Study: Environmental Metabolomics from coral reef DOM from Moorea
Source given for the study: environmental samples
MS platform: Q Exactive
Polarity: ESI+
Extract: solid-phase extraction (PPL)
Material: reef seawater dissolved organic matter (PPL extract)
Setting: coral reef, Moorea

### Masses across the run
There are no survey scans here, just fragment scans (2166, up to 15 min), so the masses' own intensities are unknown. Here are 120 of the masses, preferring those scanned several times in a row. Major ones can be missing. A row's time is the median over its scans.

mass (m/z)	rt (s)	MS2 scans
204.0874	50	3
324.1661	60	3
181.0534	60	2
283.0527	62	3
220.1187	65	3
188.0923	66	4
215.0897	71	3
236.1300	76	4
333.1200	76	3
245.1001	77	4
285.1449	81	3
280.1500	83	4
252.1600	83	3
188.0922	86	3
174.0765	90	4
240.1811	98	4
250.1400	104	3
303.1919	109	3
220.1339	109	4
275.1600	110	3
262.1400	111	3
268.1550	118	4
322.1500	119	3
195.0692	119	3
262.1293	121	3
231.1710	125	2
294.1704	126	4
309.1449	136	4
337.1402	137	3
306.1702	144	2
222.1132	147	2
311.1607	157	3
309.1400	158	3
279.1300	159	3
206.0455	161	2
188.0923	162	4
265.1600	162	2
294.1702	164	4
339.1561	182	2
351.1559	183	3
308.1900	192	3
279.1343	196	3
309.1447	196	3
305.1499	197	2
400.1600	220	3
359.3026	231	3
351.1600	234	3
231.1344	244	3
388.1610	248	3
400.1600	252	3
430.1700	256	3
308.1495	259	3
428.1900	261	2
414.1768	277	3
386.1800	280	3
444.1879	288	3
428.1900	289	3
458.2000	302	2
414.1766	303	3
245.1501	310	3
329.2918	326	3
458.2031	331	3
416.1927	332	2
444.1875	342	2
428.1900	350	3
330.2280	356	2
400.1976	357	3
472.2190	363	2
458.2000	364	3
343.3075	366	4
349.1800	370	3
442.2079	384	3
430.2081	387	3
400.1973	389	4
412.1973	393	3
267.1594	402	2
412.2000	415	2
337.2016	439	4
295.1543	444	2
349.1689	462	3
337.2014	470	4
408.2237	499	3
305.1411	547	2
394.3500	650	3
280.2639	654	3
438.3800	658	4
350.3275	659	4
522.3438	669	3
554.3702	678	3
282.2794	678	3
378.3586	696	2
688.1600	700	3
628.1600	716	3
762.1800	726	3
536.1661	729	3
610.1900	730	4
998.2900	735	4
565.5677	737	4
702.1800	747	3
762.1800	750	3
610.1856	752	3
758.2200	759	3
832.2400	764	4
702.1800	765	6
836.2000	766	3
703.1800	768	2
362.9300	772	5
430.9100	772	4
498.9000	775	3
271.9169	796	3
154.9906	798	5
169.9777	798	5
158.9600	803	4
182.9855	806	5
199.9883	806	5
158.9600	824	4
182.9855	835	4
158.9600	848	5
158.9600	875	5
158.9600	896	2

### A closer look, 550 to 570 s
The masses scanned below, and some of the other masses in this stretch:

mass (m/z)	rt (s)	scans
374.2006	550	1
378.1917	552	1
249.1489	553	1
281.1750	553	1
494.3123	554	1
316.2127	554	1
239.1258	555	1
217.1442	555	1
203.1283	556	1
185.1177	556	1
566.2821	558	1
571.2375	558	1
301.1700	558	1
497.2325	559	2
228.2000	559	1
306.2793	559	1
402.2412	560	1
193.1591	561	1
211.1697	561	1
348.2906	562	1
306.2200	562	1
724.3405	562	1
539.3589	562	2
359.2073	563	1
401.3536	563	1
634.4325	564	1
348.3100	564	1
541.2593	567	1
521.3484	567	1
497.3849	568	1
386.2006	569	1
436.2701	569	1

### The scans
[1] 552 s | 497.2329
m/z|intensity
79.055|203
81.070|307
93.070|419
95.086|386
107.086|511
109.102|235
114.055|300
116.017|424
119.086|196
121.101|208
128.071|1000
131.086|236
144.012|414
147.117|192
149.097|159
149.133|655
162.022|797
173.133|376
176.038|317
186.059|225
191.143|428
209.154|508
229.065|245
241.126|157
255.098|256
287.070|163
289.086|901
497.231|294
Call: Ion formula probably C24H37N2O7S+. Confidence 0.57.
Assigned peaks: 497.231: C24H37N2O7S+ (precursor); 289.086: C11H17N2O5S+; 287.070: C11H15N2O5S+; 255.098: C11H15N2O5+; 241.126: C13H21O2S+; 209.154: C13H21O2+; 191.143: C13H19O+; 186.059: C8H12NO2S+; 176.038: C6H10NO3S+; 173.133: C13H17+; 162.022: C5H8NO3S+; 149.133: C11H17+; 149.097: C10H13O+; 147.117: C11H15+; 144.012: C5H6NO2S+; 131.086: C10H11+; 128.071: C6H10NO2+; 121.101: C9H13+; 119.086: C9H11+; 116.017: C4H6NOS+; 114.055: C5H8NO2+; 109.102: C8H13+; 107.086: C8H11+; 95.086: C7H11+; 93.070: C7H9+; 81.070: C6H9+; 79.055: C6H7+

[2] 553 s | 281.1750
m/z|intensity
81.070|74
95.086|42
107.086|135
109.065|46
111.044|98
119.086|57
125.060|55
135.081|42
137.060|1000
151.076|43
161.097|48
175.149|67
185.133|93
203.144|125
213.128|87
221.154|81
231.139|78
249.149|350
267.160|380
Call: Ion C16H25O4+, likely [M+H]+ of C16H24O4; structure open. Confidence 0.86.
Assigned peaks: 267.160: C15H23O4+ (CH2 lost); 249.149: C15H21O3+ (CH4O lost); 231.139: C15H19O2+; 221.154: C14H21O2+ (C2H4O2 lost); 213.128: C15H17O+; 203.144: C14H19O+ (C2H6O3 lost); 185.133: C14H17+; 175.149: C13H19+; 161.097: C11H13O+; 151.076: C9H11O2+; 137.060: C8H9O2+; 135.081: C9H11O+; 125.060: C7H9O2+; 119.086: C9H11+; 111.044: C6H7O2+; 109.065: C7H9O+; 107.086: C8H11+; 95.086: C7H11+; 81.070: C6H9+

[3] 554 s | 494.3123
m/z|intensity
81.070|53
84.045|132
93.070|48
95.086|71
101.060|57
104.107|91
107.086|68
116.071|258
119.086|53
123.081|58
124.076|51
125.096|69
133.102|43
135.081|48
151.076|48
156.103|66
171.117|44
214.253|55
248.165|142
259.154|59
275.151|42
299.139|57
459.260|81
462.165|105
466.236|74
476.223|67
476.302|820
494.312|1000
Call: Composition C27H44NO7+; not identified further. Confidence 1.00.
Assigned peaks: 494.312: C27H44NO7+ (precursor); 476.302: C27H42NO6+ (H2O lost); 259.154: C13H23O5+; 248.165: C15H22NO2+; 214.253: C14H32N+; 171.117: C13H15+; 156.103: C8H14NO2+; 151.076: C9H11O2+; 135.081: C9H11O+; 133.102: C10H13+; 125.096: C8H13O+; 124.076: C7H10NO+; 123.081: C8H11O+; 119.086: C9H11+; 116.071: C5H10NO2+; 107.086: C8H11+; 104.107: C5H14NO+; 101.060: C5H9O2+; 95.086: C7H11+; 93.070: C7H9+; 84.045: C4H6NO+; 81.070: C6H9+

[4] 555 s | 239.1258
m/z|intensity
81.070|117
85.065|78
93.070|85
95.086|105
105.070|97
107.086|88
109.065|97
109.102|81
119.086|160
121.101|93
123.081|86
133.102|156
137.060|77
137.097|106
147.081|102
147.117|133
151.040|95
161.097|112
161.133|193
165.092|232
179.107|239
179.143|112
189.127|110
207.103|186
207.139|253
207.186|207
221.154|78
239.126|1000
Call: Ion C11H20NaO4+, likely [M+Na]+ of C11H20O4; structure open. Confidence 0.93.
Assigned peaks: 239.126: C11H20NaO4+ (precursor); 179.107: C11H15O2+; 165.092: C10H13O2+; 161.097: C11H13O+; 147.117: C11H15+; 147.081: C10H11O+; 137.097: C9H13O+; 137.060: C8H9O2+; 133.102: C10H13+; 123.081: C8H11O+; 121.101: C9H13+; 119.086: C9H11+; 109.102: C8H13+; 109.065: C7H9O+; 107.086: C8H11+; 105.070: C8H9+; 95.086: C7H11+; 93.070: C7H9+; 85.065: C5H9O+; 81.070: C6H9+

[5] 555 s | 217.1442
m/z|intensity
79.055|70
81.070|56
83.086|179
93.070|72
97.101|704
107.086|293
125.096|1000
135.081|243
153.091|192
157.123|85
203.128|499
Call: Comes out with scan 4, and the two masses fit one molecule, C11H20O4, as [M+Na]+ there and [M+H]+ here. Likely Dimethyl azelate, COC(=O)CCCCCCCC(=O)OC (C11H20O4, [M+H]+). Confidence 0.71. Class: Fatty Acyls.
Structure candidates for C11H20O4 [M+H]+, most likely first: Dimethyl azelate, COC(=O)CCCCCCCC(=O)OC (71%); 10-Methoxy-10-oxodecanoic acid, COC(=O)CCCCCCCCC(=O)O (4%); not listed (25%)
Assigned peaks: 203.128: C10H19O4+ (CH2 lost); 157.123: C9H17O2+ from *CCCCCCCC(=O)OC; 153.091: C9H13O2+; 135.081: C9H11O+; 125.096: C8H13O+ (C3H8O3 lost); 107.086: C8H11+; 97.101: C7H13+; 93.070: C7H9+; 83.086: C6H11+; 81.070: C6H9+; 79.055: C6H7+

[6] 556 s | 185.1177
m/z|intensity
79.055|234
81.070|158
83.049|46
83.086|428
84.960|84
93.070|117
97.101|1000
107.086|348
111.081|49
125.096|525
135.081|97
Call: Composition C10H17O3+; not identified further. Possibly formed in the source. Confidence 1.00.
Assigned peaks: 135.081: C9H11O+; 125.096: C8H13O+ (C2H4O2 lost); 111.081: C7H11O+ (C3H6O2 lost); 107.086: C8H11+ (C2H6O3 lost); 97.101: C7H13+ (C3H4O3 lost); 93.070: C7H9+ (C3H8O3 lost); 83.086: C6H11+; 83.049: C5H7O+; 81.070: C6H9+; 79.055: C6H7+

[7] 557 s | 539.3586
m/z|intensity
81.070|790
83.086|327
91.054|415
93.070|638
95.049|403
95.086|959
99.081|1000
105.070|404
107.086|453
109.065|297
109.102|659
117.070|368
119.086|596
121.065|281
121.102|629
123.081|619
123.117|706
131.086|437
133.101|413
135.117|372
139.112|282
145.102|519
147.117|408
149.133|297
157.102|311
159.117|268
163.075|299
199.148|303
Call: Ion C30H51O8+, likely [M+H]+ of C30H50O8; structure open. Confidence 0.82.
Assigned peaks: 199.148: C15H19+; 163.075: C10H11O2+; 159.117: C12H15+; 157.102: C12H13+; 149.133: C11H17+; 147.117: C11H15+; 145.102: C11H13+; 139.112: C9H15O+; 135.117: C10H15+; 133.101: C10H13+; 131.086: C10H11+; 123.117: C9H15+; 123.081: C8H11O+; 121.102: C9H13+; 121.065: C8H9O+; 119.086: C9H11+; 117.070: C9H9+; 109.102: C8H13+; 109.065: C7H9O+; 107.086: C8H11+; 105.070: C8H9+; 99.081: C6H11O+; 95.086: C7H11+; 95.049: C6H7O+; 93.070: C7H9+; 91.054: C7H7+; 83.086: C6H11+; 81.070: C6H9+

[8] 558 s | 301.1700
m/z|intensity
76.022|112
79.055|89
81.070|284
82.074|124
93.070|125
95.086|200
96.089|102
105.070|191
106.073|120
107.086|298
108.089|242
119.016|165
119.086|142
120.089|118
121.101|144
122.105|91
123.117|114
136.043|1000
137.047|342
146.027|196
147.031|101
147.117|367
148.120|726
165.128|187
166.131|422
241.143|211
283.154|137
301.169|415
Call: Low-mass fragments fit 165.128 C11H17O+, 147.117 C11H15+, 119.086 C9H11+, 107.086 C8H11+, 105.070 C8H9+, 95.086 C7H11+, 93.070 C7H9+, 81.070 C6H9+, 79.055 C6H7+. Formula: undetermined. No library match.

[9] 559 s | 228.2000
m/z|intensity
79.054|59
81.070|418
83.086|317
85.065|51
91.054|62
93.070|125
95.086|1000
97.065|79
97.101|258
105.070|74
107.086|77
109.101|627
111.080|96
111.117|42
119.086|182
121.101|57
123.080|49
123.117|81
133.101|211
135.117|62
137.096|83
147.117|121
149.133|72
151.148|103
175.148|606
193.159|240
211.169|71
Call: Formula: undetermined. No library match.

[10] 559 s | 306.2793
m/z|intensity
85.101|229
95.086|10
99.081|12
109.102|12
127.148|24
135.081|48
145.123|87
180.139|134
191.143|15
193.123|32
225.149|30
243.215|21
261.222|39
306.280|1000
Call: Ion C20H36NO+, likely [M+H]+ of C20H35NO; structure open. Confidence 0.77. Class: Benzene and substituted derivatives.
Assigned peaks: 306.280: C20H36NO+ (precursor); 261.222: C18H29O+ (C2H7N lost); 191.143: C13H19O+; 180.139: C11H18NO+; 135.081: C9H11O+; 127.148: C9H19+; 109.102: C8H13+; 99.081: C6H11O+; 95.086: C7H11+; 85.101: C6H13+

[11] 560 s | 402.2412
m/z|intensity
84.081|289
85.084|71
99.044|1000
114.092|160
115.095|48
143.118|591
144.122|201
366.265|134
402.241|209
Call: Neutral losses: HCl to 366.265. Low-mass fragments fit 143.118 C7H15N2O+, 114.092 C6H12NO+, 99.044 C5H7O2+, 84.081 C5H10N+. Formula: undetermined. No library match.

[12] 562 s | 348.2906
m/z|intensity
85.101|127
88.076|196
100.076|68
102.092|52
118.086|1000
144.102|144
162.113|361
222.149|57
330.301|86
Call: Composition C22H38NO2+; not identified further. Confidence 0.93. Class: Benzene and substituted derivatives. This scan alone may not settle the call.
Assigned peaks: 222.149: C13H20NO2+; 144.102: C7H14NO2+; 118.086: C5H12NO2+; 102.092: C5H12NO+; 100.076: C5H10NO+; 88.076: C4H10NO+; 85.101: C6H13+

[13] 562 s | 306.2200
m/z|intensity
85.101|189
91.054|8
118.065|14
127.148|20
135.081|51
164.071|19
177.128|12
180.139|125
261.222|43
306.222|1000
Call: Low-mass fragments fit 127.148 C9H19+, 118.065 C8H8N+, 85.101 C6H13+. Formula: undetermined. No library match.

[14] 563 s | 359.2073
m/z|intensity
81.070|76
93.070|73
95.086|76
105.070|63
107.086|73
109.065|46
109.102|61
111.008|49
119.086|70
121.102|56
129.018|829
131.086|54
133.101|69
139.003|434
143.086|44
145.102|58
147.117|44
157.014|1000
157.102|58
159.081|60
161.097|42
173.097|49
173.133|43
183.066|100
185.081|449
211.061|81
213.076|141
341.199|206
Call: Ion C18H31O7+, likely [M+H]+ of C18H30O7; structure open. Confidence 0.91. Class: Carboxylic acids and derivatives.
Assigned peaks: 213.076: C10H13O5+; 185.081: C9H13O4+; 183.066: C9H11O4+; 173.133: C13H17+; 173.097: C12H13O+; 161.097: C11H13O+; 159.081: C11H11O+; 157.102: C12H13+; 157.014: C6H5O5+; 147.117: C11H15+; 145.102: C11H13+; 143.086: C11H11+; 133.101: C10H13+; 131.086: C10H11+; 129.018: C5H5O4+; 121.102: C9H13+; 119.086: C9H11+; 111.008: C5H3O3+; 109.102: C8H13+; 109.065: C7H9O+; 107.086: C8H11+; 105.070: C8H9+; 95.086: C7H11+; 93.070: C7H9+; 81.070: C6H9+

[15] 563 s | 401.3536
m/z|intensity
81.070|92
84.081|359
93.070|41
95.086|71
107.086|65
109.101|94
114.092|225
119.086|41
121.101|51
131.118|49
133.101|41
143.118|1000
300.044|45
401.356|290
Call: Candidate ion formulas, none certain: C26H45N2O+, score 0.75. If right, neutral C26H44N2O, [M+H]+. If C26H45N2O+: peaks explained: 143.118 C7H15N2O+, 133.101 C10H13+, 131.118 C6H15N2O+, 121.101 C9H13+, 119.086 C9H11+, 114.092 C6H12NO+, 109.101 C8H13+, 107.086 C8H11+, 95.086 C7H11+, 93.070 C7H9+, 84.081 C5H10N+, 81.070 C6H9+. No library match. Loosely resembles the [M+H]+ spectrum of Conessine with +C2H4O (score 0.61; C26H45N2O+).

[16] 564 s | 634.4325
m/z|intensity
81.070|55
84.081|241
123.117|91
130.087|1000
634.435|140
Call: Composition C36H60NO8+; not identified further. Confidence 0.98.
Assigned peaks: 634.435: C36H60NO8+ (precursor); 130.087: C6H12NO2+; 123.117: C9H15+; 84.081: C5H10N+; 81.070: C6H9+

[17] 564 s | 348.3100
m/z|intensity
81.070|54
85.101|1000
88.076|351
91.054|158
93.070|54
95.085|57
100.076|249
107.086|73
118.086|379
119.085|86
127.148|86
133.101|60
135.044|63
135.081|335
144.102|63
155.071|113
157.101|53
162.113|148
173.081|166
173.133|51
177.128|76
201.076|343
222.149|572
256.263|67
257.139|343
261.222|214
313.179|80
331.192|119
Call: Ion C19H42NO4+, likely [M+H]+ of C19H41NO4; structure open. Confidence 0.83.
Structure candidates for C19H41NO4 [M+H]+, most likely first: 1-[bis(2-hydroxyethyl)amino]-3-dodecoxypropan-2-ol, CCCCCCCCCCCCOCC(O)CN(CCO)CCO (26%); not listed (74%)
Assigned peaks: 256.263: C16H34NO+ (C3H8O3 lost); 177.128: C12H17O+; 173.133: C13H17+; 162.113: C7H16NO3+; 144.102: C7H14NO2+; 135.081: C9H11O+; 133.101: C10H13+; 127.148: C9H19+; 119.085: C9H11+; 118.086: C5H12NO2+; 107.086: C8H11+; 100.076: C5H10NO+; 95.085: C7H11+; 93.070: C7H9+; 91.054: C7H7+; 88.076: C4H10NO+; 85.101: C6H13+; 81.070: C6H9+

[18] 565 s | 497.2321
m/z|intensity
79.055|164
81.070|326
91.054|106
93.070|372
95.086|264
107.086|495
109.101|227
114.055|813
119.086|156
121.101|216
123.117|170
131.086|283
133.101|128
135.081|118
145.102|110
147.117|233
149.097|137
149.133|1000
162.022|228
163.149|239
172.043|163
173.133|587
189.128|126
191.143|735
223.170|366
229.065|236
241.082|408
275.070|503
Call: Candidate ion formulas, none certain: C24H37N2O7S+, score 0.57. If C24H37N2O7S+: fragment formulas: 275.070 C10H15N2O5S+, 241.082 C10H13N2O5+, 223.170 C14H23O2+, 191.143 C13H19O+, 189.128 C13H17O+, 173.133 C13H17+, 172.043 C7H10NO2S+, 163.149 C12H19+, 162.022 C5H8NO3S+, 149.133 C11H17+, 149.097 C10H13O+, 147.117 C11H15+, 145.102 C11H13+, 135.081 C9H11O+, 133.101 C10H13+, 131.086 C10H11+, 123.117 C9H15+, 121.101 C9H13+, 119.086 C9H11+, 114.055 C5H8NO2+, 109.101 C8H13+, 107.086 C8H11+, 95.086 C7H11+, 93.070 C7H9+, 91.054 C7H7+, 81.070 C6H9+, 79.055 C6H7+. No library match.

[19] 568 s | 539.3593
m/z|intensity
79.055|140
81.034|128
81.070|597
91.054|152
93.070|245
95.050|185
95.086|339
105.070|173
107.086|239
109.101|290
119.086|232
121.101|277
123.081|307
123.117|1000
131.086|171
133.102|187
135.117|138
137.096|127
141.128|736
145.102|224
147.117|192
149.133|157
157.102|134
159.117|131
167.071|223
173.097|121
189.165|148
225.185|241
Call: Ion C30H51O8+, likely [M+H]+ of C30H50O8; structure open. Confidence 0.81.
Assigned peaks: 225.185: C14H25O2+; 189.165: C14H21+; 173.097: C12H13O+; 167.071: C9H11O3+; 159.117: C12H15+; 157.102: C12H13+; 149.133: C11H17+; 147.117: C11H15+; 145.102: C11H13+; 141.128: C9H17O+; 137.096: C9H13O+; 135.117: C10H15+; 133.102: C10H13+; 131.086: C10H11+; 123.117: C9H15+; 123.081: C8H11O+; 121.101: C9H13+; 119.086: C9H11+; 109.101: C8H13+; 107.086: C8H11+; 105.070: C8H9+; 95.086: C7H11+; 95.050: C6H7O+; 93.070: C7H9+; 91.054: C7H7+; 81.070: C6H9+; 81.034: C5H5O+; 79.055: C6H7+

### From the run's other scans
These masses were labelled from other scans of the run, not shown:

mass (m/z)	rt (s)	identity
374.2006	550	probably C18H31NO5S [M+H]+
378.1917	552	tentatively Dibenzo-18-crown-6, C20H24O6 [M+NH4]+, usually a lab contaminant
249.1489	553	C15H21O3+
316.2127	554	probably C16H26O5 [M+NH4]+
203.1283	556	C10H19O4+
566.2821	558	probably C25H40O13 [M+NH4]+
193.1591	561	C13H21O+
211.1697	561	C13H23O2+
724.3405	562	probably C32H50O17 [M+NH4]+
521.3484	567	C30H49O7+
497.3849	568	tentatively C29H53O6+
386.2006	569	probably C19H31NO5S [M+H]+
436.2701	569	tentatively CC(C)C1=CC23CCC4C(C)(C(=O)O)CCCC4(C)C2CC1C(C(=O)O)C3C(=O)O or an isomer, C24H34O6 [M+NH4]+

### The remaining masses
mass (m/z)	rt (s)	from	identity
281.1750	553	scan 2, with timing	probably [M+H-H2O]+ of the molecule that gives 316.2127 (C16H26O5)
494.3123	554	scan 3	C27H44NO7+
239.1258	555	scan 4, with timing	probably [M+Na]+ of the molecule that gives 217.1442 (likely Dimethyl azelate)
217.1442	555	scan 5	likely Dimethyl azelate, C11H20O4 [M+H]+
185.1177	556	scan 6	C10H17O3+
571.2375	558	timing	probably [M+Na]+ of the molecule that gives 566.2821 (C25H40O13)
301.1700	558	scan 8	no label
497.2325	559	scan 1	tentatively C24H37N2O7S+
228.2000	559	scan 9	no label
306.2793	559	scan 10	probably C20H35NO [M+H]+
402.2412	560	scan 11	no label
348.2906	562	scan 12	probably C22H38NO2+
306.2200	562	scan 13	no label
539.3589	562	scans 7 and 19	probably C30H50O8 [M+H]+
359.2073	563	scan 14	probably C18H30O7 [M+H]+
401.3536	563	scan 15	no label
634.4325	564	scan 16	C36H60NO8+
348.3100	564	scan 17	probably C19H41NO4 [M+H]+
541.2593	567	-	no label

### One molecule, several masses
- At 554 s, 2 masses probably come from one molecule, C16H26O5: 316.2127 [M+NH4]+ and 281.1750 [M+H-H2O]+.
- At 555 s, 2 masses probably come from one molecule, likely Dimethyl azelate (C11H20O4): 217.1442 [M+H]+ and 239.1258 [M+Na]+.
- At 558 s, 2 masses probably come from one molecule, C25H40O13: 566.2821 [M+NH4]+ and 571.2375 [M+Na]+.